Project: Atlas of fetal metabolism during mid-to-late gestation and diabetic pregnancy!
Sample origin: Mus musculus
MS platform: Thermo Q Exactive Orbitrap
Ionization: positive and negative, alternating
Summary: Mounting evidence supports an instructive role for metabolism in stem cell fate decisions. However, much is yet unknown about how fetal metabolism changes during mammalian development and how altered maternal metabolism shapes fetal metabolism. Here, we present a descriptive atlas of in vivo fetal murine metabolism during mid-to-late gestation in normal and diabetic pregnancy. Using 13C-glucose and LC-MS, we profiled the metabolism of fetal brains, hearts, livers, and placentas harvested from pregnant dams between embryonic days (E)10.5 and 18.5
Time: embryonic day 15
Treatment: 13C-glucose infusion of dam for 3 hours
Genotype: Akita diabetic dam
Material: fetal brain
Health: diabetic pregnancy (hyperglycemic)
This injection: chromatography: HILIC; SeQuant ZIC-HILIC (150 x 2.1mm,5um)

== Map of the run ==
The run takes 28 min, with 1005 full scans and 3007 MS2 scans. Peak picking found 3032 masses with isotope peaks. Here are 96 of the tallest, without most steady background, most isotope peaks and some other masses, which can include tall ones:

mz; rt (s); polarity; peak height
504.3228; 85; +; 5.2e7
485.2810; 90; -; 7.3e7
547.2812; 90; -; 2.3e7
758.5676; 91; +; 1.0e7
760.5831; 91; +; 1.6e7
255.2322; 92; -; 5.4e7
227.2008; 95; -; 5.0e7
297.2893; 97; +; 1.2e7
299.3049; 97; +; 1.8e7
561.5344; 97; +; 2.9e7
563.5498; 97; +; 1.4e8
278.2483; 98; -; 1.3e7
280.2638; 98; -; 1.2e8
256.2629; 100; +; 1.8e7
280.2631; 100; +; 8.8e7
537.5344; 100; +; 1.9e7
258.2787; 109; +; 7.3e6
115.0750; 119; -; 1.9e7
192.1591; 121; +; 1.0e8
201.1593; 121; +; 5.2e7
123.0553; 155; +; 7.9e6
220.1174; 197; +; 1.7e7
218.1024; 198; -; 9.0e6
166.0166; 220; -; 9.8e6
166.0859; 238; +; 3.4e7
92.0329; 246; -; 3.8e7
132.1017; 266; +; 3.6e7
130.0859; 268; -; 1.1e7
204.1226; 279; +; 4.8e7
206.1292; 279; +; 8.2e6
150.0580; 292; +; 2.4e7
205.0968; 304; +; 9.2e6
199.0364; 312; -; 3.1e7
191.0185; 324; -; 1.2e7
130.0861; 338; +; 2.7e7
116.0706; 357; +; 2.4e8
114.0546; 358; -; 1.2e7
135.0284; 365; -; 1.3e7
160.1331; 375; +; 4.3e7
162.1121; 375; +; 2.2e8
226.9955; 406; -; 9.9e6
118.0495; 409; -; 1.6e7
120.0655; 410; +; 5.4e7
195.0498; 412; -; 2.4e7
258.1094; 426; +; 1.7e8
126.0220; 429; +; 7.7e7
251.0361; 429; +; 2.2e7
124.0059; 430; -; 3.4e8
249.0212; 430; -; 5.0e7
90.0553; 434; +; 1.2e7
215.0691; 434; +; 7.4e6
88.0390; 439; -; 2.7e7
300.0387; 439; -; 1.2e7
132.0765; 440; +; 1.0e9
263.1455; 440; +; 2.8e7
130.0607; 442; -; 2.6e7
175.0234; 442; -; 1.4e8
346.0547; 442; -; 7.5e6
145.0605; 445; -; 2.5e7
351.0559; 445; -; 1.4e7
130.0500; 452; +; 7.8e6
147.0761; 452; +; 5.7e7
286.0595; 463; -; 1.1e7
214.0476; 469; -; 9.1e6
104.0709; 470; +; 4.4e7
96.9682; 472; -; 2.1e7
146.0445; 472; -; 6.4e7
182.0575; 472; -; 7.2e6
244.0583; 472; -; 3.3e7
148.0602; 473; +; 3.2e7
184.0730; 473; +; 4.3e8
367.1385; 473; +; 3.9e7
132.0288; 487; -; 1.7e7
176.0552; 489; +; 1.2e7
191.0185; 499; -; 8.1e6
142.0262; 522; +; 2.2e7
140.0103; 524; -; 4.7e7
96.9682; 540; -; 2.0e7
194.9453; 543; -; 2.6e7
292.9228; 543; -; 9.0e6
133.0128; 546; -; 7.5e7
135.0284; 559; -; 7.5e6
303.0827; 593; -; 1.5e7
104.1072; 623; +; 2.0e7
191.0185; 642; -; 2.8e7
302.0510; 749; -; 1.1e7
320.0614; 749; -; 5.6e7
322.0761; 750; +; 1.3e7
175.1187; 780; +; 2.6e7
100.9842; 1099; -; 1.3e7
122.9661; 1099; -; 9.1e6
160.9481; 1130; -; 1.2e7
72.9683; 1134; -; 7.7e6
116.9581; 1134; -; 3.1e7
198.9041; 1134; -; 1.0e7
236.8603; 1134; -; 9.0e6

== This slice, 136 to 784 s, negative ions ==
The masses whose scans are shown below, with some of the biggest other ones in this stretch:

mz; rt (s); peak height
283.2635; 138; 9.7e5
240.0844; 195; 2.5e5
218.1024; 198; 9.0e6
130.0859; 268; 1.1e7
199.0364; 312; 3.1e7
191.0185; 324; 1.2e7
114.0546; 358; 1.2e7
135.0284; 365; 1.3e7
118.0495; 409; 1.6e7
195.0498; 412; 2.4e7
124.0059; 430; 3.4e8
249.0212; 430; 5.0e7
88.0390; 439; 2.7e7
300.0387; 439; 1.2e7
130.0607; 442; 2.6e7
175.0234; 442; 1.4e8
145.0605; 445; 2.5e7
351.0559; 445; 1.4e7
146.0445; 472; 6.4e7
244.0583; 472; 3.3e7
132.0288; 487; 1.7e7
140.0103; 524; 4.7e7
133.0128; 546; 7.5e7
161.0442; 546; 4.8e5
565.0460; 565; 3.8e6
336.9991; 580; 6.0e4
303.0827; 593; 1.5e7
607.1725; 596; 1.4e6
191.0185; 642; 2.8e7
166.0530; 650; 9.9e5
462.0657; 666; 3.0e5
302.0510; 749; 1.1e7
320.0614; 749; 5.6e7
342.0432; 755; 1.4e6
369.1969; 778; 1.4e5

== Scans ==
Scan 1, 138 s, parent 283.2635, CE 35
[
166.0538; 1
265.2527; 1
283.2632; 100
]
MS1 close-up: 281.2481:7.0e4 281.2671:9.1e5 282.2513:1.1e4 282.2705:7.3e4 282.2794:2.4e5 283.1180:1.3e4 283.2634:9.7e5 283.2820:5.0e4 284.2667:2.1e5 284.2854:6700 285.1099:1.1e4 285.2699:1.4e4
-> The ion is C18H35O2-. Class: Fatty Acyls.

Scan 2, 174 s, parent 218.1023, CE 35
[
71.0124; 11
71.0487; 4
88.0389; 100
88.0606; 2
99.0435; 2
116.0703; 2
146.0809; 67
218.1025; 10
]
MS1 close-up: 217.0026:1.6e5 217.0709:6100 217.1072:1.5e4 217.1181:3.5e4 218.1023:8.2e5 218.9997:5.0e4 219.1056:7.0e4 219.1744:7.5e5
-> Best structure, with high confidence: pantothenic acid, CC(C)(CO)C(O)C(=O)NCCC(=O)O (C9H17NO5, [M-H]-).

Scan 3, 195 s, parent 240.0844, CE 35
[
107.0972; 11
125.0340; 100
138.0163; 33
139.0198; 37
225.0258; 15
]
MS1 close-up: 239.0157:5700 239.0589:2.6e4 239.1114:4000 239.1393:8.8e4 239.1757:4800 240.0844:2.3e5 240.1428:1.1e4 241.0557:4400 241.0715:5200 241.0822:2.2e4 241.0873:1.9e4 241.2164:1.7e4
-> This mass peaks at the same time as that of scan 2, and together they fit one molecule, C9H17NO5, as [M-H]- there and [M+Na-2H]- here. Best structure, with high confidence: pantothenic acid, CC(C)(CO)C(O)C(=O)NCCC(=O)O (C9H17NO5, [M+Na-2H]-). Class: Organooxygen compounds. Another ion of the same compound would help confirm this.

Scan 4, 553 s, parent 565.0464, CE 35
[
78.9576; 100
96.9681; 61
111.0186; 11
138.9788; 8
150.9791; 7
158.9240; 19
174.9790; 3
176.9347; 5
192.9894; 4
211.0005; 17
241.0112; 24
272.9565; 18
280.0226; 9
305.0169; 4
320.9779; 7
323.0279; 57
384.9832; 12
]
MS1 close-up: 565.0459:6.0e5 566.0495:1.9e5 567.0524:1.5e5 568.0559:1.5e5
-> Losses from the precursor: C6H12O6 to 384.9832. The ion is C15H23N2O17P2-. This scan alone may not settle the call.

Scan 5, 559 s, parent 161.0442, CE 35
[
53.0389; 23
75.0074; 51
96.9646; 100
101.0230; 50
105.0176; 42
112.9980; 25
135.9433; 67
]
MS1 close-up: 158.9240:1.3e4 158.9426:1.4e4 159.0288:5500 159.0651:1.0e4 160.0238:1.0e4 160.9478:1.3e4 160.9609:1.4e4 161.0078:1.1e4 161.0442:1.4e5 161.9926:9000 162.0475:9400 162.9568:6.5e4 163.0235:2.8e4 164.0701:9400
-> Losses from the precursor: C2H4O2 to 101.0230. By mass alone: 53.0389 C4H5-. No formula scored well. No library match.

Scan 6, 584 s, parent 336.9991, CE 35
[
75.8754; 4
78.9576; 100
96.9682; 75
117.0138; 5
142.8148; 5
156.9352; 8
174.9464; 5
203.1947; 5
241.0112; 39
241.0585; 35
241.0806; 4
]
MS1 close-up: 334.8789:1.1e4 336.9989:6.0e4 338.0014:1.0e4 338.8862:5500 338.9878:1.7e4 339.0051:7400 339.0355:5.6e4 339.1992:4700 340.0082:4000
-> Reads as inorganic or metal-containing ion.

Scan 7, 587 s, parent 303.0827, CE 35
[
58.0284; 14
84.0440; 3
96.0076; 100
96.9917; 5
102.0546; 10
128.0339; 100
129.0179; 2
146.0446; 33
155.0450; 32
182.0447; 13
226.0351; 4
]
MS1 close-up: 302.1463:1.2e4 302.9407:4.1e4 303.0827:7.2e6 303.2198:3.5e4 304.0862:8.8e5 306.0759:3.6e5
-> Likely spaglumic acid, CC(=O)NC(CC(=O)O)C(=O)NC(CCC(=O)O)C(=O)O or a close isomer (C11H16N2O8, [M-H]-).

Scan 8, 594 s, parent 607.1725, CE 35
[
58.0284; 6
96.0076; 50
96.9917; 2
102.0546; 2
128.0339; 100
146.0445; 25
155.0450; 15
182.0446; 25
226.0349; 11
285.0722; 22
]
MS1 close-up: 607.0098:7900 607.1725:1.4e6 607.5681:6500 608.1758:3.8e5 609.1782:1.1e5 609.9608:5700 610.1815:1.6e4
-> Comes out with scan 7, and the two masses fit one molecule, C11H16N2O8, as [M-H]- there and [2M-H]- here. That would make the ion C22H31N4O16-.

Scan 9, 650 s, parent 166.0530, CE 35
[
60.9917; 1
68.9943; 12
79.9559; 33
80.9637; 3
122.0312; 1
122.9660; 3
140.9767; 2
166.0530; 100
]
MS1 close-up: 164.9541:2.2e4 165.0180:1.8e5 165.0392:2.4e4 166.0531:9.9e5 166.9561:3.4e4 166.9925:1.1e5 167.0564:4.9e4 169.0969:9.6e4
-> Tentative composition C7H9N3P-. May be an in-source fragment.

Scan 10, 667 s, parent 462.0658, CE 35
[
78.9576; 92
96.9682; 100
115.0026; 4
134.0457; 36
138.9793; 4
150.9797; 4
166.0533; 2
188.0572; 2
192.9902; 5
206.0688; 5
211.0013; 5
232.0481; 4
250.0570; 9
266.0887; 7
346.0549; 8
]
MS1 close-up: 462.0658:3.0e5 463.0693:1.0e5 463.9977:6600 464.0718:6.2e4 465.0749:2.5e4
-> The ion is C14H17N5O11P-.

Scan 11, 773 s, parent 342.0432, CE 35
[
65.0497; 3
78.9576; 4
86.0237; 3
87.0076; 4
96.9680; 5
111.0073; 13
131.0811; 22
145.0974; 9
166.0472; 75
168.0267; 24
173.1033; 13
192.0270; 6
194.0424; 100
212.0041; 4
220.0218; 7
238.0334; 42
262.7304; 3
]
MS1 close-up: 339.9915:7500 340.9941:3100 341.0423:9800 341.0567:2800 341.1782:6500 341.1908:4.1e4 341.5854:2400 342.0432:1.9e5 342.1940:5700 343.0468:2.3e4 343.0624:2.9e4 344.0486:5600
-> Ion C11H13NNaO10-, likely [M+Na-2H]- of C11H15NO10; structure open. Class: Carboxylic acids and derivatives. Another ion of the same compound would help confirm this.

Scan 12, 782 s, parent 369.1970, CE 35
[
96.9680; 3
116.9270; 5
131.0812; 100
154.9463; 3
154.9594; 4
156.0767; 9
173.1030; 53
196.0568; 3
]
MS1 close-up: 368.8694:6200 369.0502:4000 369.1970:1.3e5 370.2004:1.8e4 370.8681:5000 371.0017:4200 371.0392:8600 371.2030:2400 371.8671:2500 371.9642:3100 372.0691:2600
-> The ion is C12H26N8NaO4-. Another ion of the same compound would help confirm this.

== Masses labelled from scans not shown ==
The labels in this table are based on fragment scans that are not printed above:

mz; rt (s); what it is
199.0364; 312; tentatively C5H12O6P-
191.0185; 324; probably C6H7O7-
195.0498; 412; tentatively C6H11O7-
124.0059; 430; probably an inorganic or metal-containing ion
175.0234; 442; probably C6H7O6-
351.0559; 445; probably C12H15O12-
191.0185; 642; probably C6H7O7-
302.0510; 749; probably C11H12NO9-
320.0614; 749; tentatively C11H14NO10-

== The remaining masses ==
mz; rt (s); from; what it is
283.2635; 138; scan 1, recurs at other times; C18H35O2- (perhaps background, or a peak's tail)
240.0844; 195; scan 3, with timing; probably [M+Na-2H]- of the molecule that gives 218.1024 (likely pantothenic acid)
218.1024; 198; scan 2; likely pantothenic acid, C9H17NO5 [M-H]-
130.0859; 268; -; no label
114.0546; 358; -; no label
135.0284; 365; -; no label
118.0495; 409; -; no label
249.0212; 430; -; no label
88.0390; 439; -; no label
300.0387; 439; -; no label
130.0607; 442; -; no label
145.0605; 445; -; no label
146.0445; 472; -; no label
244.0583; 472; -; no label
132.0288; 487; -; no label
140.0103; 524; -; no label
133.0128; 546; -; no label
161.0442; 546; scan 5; no label
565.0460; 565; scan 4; probably C15H23N2O17P2-
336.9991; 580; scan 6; probably an inorganic or metal-containing ion
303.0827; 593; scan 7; likely spaglumic acid or an isomer, C11H16N2O8 [M-H]-
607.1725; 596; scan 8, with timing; probably [2M-H]- of the molecule that gives 303.0827 (likely spaglumic acid or an isomer)
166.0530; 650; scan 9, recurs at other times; tentatively C7H9N3P- (perhaps background, or a peak's tail)
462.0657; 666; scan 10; probably C14H17N5O11P-
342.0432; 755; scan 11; probably C11H15NO10 [M+Na-2H]-
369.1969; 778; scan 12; probably C12H26N8NaO4-

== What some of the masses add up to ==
- At 198 s, 2 masses probably come from one molecule, likely pantothenic acid (C9H17NO5): 218.1024 [M-H]- and 240.0844 [M+Na-2H]-.
- At 593 s, 2 masses probably come from one molecule, likely spaglumic acid or an isomer (C11H16N2O8): 303.0827 [M-H]- and 607.1725 [2M-H]-.